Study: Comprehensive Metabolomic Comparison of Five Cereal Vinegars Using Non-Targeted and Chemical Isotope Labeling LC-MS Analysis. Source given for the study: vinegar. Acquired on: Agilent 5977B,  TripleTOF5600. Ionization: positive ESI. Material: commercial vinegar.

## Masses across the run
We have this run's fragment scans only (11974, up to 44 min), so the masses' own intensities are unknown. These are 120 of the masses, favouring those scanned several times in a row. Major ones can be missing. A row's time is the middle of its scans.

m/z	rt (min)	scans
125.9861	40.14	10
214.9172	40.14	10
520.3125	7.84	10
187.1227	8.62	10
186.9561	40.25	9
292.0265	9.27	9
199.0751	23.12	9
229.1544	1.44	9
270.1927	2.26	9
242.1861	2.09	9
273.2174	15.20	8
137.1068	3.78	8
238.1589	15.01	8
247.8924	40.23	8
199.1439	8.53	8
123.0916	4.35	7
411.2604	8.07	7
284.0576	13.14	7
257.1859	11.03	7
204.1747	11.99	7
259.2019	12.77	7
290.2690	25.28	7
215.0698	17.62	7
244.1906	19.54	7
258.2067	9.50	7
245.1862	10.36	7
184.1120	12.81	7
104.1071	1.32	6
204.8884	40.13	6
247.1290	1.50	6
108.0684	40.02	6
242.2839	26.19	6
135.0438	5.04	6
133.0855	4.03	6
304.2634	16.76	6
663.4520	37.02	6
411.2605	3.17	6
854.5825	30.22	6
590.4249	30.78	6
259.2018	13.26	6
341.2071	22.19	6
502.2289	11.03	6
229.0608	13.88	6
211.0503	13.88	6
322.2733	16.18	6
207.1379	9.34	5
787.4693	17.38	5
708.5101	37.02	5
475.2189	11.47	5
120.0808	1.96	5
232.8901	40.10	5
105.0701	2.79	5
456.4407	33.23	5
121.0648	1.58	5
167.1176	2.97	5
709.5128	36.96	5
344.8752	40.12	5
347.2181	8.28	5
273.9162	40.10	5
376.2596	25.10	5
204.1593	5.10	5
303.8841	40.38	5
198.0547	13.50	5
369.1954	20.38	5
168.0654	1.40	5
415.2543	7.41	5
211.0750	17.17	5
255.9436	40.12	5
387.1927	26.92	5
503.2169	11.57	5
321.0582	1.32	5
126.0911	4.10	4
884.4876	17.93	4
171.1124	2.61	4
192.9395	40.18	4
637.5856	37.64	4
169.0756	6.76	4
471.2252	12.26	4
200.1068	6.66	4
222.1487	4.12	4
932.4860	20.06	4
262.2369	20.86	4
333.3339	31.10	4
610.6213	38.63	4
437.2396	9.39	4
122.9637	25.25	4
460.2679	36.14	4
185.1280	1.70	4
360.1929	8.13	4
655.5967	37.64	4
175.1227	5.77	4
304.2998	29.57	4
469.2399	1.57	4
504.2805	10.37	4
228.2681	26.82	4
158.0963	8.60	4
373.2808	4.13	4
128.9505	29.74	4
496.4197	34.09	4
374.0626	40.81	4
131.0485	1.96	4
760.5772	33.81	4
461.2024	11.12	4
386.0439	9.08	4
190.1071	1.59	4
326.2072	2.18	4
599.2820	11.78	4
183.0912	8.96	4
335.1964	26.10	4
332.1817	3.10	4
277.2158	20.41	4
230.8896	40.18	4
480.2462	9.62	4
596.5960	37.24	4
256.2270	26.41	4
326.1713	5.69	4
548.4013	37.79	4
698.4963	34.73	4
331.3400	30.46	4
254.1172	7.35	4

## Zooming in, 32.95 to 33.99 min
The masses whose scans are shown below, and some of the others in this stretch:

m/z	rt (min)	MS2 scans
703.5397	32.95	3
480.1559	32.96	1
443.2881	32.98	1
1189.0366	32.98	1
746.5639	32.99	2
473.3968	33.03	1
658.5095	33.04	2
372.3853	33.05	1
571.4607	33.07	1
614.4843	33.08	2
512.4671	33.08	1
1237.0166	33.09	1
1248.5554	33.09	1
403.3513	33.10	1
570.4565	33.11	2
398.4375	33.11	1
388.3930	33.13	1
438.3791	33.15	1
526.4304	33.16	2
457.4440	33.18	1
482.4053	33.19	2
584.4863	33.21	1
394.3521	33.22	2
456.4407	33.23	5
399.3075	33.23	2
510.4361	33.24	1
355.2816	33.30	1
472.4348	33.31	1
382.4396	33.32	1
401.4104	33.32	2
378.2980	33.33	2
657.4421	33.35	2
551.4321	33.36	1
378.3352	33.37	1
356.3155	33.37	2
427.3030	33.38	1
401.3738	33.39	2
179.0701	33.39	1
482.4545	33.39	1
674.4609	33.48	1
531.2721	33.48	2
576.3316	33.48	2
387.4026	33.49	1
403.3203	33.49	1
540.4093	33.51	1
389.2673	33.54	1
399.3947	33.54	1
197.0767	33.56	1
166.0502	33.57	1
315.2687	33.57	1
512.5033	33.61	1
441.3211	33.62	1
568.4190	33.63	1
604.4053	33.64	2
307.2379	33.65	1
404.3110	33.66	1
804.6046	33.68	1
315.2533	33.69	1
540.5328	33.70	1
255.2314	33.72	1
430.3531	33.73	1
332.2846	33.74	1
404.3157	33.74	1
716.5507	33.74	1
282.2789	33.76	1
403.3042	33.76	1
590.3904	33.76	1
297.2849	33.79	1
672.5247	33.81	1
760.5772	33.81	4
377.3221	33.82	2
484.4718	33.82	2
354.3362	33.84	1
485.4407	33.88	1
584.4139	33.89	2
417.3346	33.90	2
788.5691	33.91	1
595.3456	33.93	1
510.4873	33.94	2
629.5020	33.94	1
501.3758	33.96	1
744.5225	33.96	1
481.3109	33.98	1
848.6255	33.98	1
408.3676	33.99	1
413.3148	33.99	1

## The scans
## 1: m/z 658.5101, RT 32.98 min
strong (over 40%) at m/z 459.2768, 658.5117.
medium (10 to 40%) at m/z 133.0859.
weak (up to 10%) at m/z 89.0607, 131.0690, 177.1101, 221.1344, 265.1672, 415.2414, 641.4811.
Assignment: Assigned product ions: 641.4811 C33H69O11+, 133.0859 C6H13O3+, 89.0607 C4H9O2+. Likely formula C33H68O11 ([M+NH4]+, ion C33H72NO11+).

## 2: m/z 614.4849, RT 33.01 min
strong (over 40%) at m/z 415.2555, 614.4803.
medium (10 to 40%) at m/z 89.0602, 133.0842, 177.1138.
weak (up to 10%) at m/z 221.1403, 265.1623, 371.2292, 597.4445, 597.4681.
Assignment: Assigned ions: 415.2555 C18H39O10+, 371.2292 C16H35O9+, 89.0602 C4H9O2+. Likely formula C31H64O10 ([M+NH4]+, ion C31H68NO10+).
Possible structures for C31H64O10 [M+NH4]+ (probability): CCCCCCCCCCCCCOCCOCCOCCOCCOCCOCCOCCOCCOCCO: 5% | CCCCCCCC(CCCCC)OCCOCCOCCOCCOCCOCCOCCOCCOCCO: 5% | CCCCCCCCCCCC(C)OCCOCCOCCOCCOCCOCCOCCOCCOCCO (in silico): 3% | not listed: 87%

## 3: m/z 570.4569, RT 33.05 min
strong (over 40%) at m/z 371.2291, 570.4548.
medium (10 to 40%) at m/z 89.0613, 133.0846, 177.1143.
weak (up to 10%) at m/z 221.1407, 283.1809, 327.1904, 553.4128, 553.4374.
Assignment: Likely formula C29H60O9 ([M+NH4]+, ion C29H64NO9+).
Possible structures for C29H60O9 [M+NH4]+ (probability): CCCCCCCCCCCC(C)OCCOCCOCCOCCOCCOCCOCCOCCO: 23% | CCCCCCCCCCCCCOCCOCCOCCOCCOCCOCCOCCOCCO: 6% | CCCCCCC(CCCCCC)OCCOCCOCCOCCOCCOCCOCCOCCO (in silico): 3% | not listed: 68%

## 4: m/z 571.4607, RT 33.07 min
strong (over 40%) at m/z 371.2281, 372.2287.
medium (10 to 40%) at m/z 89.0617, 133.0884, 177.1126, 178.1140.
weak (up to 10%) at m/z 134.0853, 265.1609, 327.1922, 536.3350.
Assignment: Best ion formula, uncertain: C29H64NO9+. The selected precursor is its M+1 isotope peak.

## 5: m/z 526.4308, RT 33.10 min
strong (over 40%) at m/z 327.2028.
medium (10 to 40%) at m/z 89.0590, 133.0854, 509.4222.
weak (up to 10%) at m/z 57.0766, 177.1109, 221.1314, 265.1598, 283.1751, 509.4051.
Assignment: Fragment formulas: 509.4051 C27H57O8+, 327.2028 C14H31O8+, 283.1751 C12H27O7+. Likely formula C27H56O8 ([M+NH4]+, ion C27H60NO8+).

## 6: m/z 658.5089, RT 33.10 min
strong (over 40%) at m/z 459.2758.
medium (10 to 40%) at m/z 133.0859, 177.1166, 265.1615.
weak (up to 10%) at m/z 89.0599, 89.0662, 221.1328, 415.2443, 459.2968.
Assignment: Best ion formula, uncertain: C33H72NO11+. The call may need more than this one scan.

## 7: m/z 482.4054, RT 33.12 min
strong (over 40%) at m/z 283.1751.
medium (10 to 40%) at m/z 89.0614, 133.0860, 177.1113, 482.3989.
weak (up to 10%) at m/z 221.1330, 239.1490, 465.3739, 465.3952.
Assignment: Fragment formulas: 283.1751 C12H27O7+, 239.1490 C10H23O6+. Likely formula C25H52O7 ([M+NH4]+, ion C25H56NO7+). Class: Organooxygen compounds.
Possible structures for C25H52O7 [M+NH4]+ (probability): CCCCCCCCCCCCCOCCOCCOCCOCCOCCOCCO: 22% | CCCCCCCCCCCC(C)OCCOCCOCCOCCOCCOCCO (in silico): 10% | not listed: 68%

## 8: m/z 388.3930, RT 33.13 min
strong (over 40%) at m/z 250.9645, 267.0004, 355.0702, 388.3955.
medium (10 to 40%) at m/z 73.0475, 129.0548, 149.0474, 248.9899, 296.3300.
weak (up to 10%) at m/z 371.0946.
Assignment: Best ion formula, uncertain: C27H50N+. Some main peaks are unassigned, so the spectrum may be mixed.

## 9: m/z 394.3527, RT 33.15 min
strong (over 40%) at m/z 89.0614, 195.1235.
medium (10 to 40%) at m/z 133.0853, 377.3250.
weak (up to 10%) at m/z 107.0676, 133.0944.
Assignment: Assigned ions: 377.3250 C21H45O5+, 195.1235 C8H19O5+. Likely formula C21H44O5 ([M+NH4]+, ion C21H48NO5+). Class: Organooxygen compounds.
Possible structures for C21H44O5 [M+NH4]+ (probability): 2-[2-[2-(2-tridecoxyethoxy)ethoxy]ethoxy]ethanol, CCCCCCCCCCCCCOCCOCCOCCOCCO: 13% | 2-[2-[2-(2-tridecan-7-yloxyethoxy)ethoxy]ethoxy]ethanol, CCCCCCC(CCCCCC)OCCOCCOCCOCCO: 6% | CCCCCCCCCCCC(C)OCCOCCOCCOCCO (in silico): 4% | not listed: 77%

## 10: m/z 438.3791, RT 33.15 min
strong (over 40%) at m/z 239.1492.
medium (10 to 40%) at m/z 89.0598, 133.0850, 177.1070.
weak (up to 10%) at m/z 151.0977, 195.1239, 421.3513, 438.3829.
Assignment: Assigned ions: 421.3513 C23H49O6+, 239.1492 C10H23O6+, 195.1239 C8H19O5+, 151.0977 C6H15O4+. Likely formula C23H48O6 ([M+NH4]+, ion C23H52NO6+). Class: Organooxygen compounds.
Possible structures for C23H48O6 [M+NH4]+ (probability): 2-[2-[2-[2-(2-tridecoxyethoxy)ethoxy]ethoxy]ethoxy]ethanol, CCCCCCCCCCCCCOCCOCCOCCOCCOCCO: 20% | CCCCCCCCCCCC(C)OCCOCCOCCOCCOCCO (in silico): 11% | not listed: 69%

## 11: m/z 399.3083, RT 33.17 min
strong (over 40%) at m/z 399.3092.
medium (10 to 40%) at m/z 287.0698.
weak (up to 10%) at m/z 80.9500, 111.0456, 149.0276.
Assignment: Comes out with scan 9, and the two masses fit one molecule, C21H44O5, as [M+NH4]+ there and [M+Na]+ here. That would make the ion C21H44NaO5+.

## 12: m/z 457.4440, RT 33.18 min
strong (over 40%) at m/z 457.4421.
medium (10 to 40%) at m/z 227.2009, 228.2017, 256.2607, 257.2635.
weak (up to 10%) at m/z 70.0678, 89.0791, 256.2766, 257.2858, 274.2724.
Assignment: Best ion formula, uncertain: C28H58NO3+. The selected precursor is its M+1 isotope peak.

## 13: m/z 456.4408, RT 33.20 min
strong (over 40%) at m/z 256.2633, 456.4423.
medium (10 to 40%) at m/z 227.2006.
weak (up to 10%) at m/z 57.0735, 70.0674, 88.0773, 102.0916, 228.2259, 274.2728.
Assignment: Best ion formula, uncertain: C28H58NO3+.

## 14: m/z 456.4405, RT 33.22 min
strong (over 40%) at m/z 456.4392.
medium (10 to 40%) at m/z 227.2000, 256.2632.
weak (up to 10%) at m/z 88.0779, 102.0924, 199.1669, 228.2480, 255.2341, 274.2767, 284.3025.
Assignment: Fragments: 256.2632 C16H34NO+, 227.2000 C14H27O2+. Best ion formula, uncertain: C28H58NO3+.

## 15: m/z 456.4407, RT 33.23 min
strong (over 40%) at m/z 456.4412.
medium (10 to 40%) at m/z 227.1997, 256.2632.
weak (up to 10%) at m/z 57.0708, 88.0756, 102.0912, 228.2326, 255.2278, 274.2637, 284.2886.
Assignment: Assigned product ions: 256.2632 C16H34NO+, 228.2326 C14H30NO+, 227.1997 C14H27O2+, 102.0912 C5H12NO+. Best ion formula, uncertain: C28H58NO3+.

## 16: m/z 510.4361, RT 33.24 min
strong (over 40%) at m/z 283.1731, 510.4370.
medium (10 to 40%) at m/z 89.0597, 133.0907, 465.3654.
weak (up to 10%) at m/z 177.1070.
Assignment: Best ion formula, uncertain: C27H60NO7+. The call may need more than this one scan.

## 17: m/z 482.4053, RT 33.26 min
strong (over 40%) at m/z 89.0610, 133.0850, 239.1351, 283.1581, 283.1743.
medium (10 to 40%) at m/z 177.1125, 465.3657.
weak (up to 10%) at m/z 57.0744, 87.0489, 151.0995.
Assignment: Composition C25H56NO7+; not identified further. Class: Organooxygen compounds.

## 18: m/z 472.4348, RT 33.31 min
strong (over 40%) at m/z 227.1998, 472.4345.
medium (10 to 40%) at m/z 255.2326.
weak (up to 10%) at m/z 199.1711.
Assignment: Peaks explained: 255.2326 C16H31O2+, 227.1998 C14H27O2+. [M+NH4]+ of C28H54O4; a weak lead is 2-dodecanoyloxyethyl tetradecanoate, CCCCCCCCCCCCCC(=O)OCCOC(=O)CCCCCCCCCCC or something close to it. Class: Fatty Acyls.

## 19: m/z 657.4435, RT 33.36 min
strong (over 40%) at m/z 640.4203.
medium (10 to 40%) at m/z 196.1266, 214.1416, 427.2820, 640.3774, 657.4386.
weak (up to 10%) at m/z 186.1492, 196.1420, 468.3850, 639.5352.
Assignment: Fragments: 640.4203 C33H58N3O9+, 468.3850 C31H50NO2+, 427.2820 C22H39N2O6+. C33H57N3O9, seen as [M+NH4]+; assigned to Enniatin B, CC(C)C1OC(=O)C(C(C)C)N(C)C(=O)C(C(C)C)OC(=O)C(C(C)C)N(C)C(=O)C(C(C)C)OC(=O)C(C(C)C)N(C)C1=O. Class: Peptidomimetics.
Possible structures for C33H57N3O9 [M+NH4]+ (probability): Enniatin B, CC(C)C1OC(=O)C(C(C)C)N(C)C(=O)C(C(C)C)OC(=O)C(C(C)C)N(C)C(=O)C(C(C)C)OC(=O)C(C(C)C)N(C)C1=O: 96% | not listed: 4%

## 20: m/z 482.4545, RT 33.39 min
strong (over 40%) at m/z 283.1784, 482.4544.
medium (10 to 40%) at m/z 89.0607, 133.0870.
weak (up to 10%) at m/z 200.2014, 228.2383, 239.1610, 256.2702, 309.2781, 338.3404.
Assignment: Fragments with one fitting formula: 133.0870 C6H13O3+, 89.0607 C4H9O2+. Possible markers: 133.0870 (polyethylene glycol unit), 89.0607 (polyethylene glycol unit). Formula: undetermined. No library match.

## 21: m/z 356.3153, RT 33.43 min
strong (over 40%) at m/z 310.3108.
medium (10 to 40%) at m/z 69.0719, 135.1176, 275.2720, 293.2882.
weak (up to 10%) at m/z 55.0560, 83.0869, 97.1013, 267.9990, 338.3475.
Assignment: Assigned product ions: 310.3108 C20H40NO+, 275.2720 C20H35+, 135.1176 C10H15+. Likely formula C21H41NO3 ([M+H]+, ion C21H42NO3+). Class: Carboxylic acids and derivatives.

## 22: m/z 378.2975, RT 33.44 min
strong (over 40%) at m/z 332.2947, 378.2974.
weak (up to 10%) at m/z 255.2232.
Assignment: Elutes with scan 21, and together they fit one molecule, C21H41NO3, as [M+H]+ there and [M+Na]+ here. So this ion is probably C21H41NNaO3+.

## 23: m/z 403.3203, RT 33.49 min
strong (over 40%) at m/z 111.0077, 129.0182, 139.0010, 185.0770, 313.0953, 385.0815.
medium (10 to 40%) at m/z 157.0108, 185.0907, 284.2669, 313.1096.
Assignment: Fragments with one fitting formula: 111.0077 C5H3O3+. Formula: undetermined. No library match.

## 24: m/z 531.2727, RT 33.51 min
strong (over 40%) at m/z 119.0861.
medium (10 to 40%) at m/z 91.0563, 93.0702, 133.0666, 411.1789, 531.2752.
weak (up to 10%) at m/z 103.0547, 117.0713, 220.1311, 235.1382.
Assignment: Fragments with one fitting formula: 119.0861 C9H11+, 103.0547 C8H7+, 93.0702 C7H9+. Formula: undetermined. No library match.

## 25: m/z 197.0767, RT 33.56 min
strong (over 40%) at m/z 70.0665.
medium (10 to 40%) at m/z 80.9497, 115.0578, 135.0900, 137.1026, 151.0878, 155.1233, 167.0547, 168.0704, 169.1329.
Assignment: Formula: undetermined. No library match.

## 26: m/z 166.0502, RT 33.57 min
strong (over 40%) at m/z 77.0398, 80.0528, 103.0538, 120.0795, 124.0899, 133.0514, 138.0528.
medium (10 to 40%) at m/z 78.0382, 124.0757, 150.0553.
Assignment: Likely formula C8H7NO3 ([M+H]+, ion C8H8NO3+).

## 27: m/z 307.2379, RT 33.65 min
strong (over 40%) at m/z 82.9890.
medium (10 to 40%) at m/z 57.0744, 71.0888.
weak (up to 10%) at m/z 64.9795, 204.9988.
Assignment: Likely formula C16H35O3P ([M+H]+, ion C16H36O3P+).
Possible structures for C16H35O3P [M+H]+ (probability): bis(2-ethylhexyl) hydrogen phosphite, CCCCC(CC)COP(O)OCC(CC)CCCC: 15% | CCCCCCCCO[PH](=O)OCCCCCCCC: 6% | not listed: 79%

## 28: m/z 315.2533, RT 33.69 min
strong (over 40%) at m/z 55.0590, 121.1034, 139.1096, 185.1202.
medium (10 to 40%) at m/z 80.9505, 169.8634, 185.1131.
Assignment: Best ion formula, uncertain: C18H35O4+. Some main peaks are unassigned, so the spectrum may be mixed.

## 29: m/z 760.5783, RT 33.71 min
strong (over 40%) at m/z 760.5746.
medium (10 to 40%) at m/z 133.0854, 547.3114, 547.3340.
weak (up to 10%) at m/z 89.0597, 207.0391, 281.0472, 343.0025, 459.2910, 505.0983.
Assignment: Best ion formula, uncertain: C38H82NO13+. The call may need more than this one scan.
Possible structures for C38H78O13 [M+NH4]+ (probability): CCCCCCCCCCCCCCOCCOCCOCCOCCOCCOCCOCCOCCOCCOCCOCCOCCO: 23% | not listed: 77%

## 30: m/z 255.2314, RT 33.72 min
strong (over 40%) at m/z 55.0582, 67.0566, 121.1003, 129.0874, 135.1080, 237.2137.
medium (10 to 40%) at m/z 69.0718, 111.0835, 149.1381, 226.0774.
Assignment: Likely formula C16H30O2 ([M+H]+, ion C16H31O2+). Some main peaks are unassigned, so the spectrum may be mixed.

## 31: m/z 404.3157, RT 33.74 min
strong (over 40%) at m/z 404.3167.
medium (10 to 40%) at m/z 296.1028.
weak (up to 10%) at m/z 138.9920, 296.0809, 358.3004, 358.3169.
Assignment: Best ion formula, uncertain: C25H42NO3+.

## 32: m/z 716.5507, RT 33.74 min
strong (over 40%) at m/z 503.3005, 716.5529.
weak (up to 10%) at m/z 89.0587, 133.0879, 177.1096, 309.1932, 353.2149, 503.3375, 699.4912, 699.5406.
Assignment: Best ion formula, uncertain: C36H78NO12+. The call may need more than this one scan.

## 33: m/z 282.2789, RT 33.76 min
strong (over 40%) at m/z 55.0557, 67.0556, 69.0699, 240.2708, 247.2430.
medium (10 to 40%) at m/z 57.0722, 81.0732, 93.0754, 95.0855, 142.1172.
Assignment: Mass differences fit H2O + NH3 to 247.2430. Fragments with one fitting formula: 95.0855 C7H11+, 69.0699 C5H9+. Formula: undetermined. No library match.

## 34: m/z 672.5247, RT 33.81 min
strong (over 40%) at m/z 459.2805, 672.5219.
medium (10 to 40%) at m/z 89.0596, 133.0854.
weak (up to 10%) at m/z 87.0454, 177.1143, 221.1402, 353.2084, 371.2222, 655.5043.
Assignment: Peaks explained: 655.5043 C34H71O11+, 459.2805 C20H43O11+, 221.1402 C10H21O5+, 133.0854 C6H13O3+, 89.0596 C4H9O2+. Likely formula C34H70O11 ([M+NH4]+, ion C34H74NO11+).
Possible structures for C34H70O11 [M+NH4]+ (probability): CCCCCCCCCCCCCCOCCOCCOCCOCCOCCOCCOCCOCCOCCOCCO: 35% | CCCCCCCCCCCCC(C)OCCOCCOCCOCCOCCOCCOCCOCCOCCOCCO (in silico): 5% | not listed: 60%

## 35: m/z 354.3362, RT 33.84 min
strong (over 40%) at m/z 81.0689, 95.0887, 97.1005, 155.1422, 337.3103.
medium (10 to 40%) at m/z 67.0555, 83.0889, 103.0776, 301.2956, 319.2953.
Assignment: Assigned ions: 337.3103 C22H41O2+, 155.1422 C10H19O+. Composition C22H44NO2+; not identified further.

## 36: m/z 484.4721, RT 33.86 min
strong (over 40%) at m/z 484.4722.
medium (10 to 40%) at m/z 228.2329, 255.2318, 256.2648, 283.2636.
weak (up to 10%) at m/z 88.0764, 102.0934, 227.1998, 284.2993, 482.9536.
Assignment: Assigned ions: 283.2636 C18H35O2+, 256.2648 C16H34NO+, 255.2318 C16H31O2+, 228.2329 C14H30NO+. Best ion formula, uncertain: C30H62NO3+.

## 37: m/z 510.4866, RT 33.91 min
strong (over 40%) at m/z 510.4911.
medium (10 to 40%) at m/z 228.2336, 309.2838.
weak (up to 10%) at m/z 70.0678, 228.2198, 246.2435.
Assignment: Fragments: 246.2435 C14H32NO2+, 228.2336 C14H30NO+. Composition C32H64NO3+; not identified further.

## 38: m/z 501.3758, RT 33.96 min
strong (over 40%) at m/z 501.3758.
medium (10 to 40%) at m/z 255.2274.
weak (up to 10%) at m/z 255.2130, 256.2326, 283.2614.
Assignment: Best ion formula, uncertain: C26H54NaO7+. This ion alone may not settle the call.

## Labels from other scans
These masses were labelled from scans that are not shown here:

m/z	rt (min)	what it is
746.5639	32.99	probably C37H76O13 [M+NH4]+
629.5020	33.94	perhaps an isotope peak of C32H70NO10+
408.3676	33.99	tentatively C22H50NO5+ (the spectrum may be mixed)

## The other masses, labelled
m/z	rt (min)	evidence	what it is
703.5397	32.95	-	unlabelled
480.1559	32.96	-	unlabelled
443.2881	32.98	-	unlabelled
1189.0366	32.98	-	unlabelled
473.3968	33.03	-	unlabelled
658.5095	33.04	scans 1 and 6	probably C33H68O11 [M+NH4]+, in a PEG-type series, so probably a contaminant
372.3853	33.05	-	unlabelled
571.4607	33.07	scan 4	perhaps an isotope peak of C29H64NO9+
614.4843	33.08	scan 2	probably C31H64O10 [M+NH4]+, in a PEG-type series, so probably a contaminant
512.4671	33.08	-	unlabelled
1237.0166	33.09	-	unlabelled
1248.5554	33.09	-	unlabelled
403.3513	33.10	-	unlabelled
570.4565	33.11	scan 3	probably C29H60O9 [M+NH4]+, in a PEG-type series, so probably a contaminant
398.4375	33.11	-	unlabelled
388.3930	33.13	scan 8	tentatively C27H50N+ (the spectrum may be mixed)
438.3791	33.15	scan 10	probably C23H48O6 [M+NH4]+
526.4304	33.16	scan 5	probably C27H56O8 [M+NH4]+, in a PEG-type series, so probably a contaminant
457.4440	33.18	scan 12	perhaps an isotope peak of C28H58NO3+
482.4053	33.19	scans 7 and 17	probably C25H52O7 [M+NH4]+, in a PEG-type series, so probably a contaminant
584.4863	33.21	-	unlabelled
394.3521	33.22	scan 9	probably C21H44O5 [M+NH4]+
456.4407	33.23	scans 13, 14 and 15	tentatively C28H58NO3+
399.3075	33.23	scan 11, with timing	probably [M+Na]+ of the molecule that gives 394.3521 (C21H44O5)
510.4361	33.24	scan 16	tentatively C27H60NO7+
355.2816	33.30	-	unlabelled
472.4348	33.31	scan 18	tentatively 2-dodecanoyloxyethyl tetradecanoate or an isomer, C28H54O4 [M+NH4]+
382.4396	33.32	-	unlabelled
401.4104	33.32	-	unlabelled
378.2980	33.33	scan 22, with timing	probably [M+Na]+ of the molecule that gives 356.3155 (C21H41NO3)
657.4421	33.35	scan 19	Enniatin B, C33H57N3O9 [M+NH4]+
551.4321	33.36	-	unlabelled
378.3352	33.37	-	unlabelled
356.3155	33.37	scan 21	probably C21H41NO3 [M+H]+
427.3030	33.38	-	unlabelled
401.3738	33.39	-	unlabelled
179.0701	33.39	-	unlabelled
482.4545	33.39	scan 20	unlabelled
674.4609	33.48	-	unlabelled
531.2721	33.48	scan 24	unlabelled
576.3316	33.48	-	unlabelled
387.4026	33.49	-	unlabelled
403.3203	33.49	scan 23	unlabelled
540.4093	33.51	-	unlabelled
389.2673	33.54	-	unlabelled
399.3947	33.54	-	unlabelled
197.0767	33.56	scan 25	unlabelled
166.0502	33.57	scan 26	probably C8H7NO3 [M+H]+
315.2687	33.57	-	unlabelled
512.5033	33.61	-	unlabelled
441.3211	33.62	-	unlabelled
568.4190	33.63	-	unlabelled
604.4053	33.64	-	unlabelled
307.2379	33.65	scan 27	probably C16H35O3P [M+H]+
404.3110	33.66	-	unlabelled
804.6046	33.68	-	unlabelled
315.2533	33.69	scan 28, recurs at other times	tentatively C18H35O4+ (the spectrum may be mixed) (perhaps background, or a peak's tail)
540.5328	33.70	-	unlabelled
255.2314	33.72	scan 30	probably C16H30O2 [M+H]+ (the spectrum may be mixed)
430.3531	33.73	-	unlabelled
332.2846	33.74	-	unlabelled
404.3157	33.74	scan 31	tentatively C25H42NO3+
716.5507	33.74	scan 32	tentatively C36H78NO12+
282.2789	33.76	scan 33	unlabelled
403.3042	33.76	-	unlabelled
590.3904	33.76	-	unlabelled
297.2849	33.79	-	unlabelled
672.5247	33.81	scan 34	probably C34H70O11 [M+NH4]+
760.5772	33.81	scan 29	tentatively C38H82NO13+
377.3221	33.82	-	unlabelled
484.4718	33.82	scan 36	tentatively C30H62NO3+
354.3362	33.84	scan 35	C22H44NO2+
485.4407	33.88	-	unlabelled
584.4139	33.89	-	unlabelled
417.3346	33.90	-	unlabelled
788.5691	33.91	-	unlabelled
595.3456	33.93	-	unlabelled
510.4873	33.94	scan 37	probably C32H64NO3+
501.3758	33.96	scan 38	tentatively C26H54NaO7+
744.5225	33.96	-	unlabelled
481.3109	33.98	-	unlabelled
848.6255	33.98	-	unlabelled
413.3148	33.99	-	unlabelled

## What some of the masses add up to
- At 33.22 min, 2 masses probably come from one molecule, C21H44O5: 394.3521 [M+NH4]+ and 399.3075 [M+Na]+.
- At 33.37 min, 2 masses probably come from one molecule, C21H41NO3: 356.3155 [M+H]+ and 378.2980 [M+Na]+.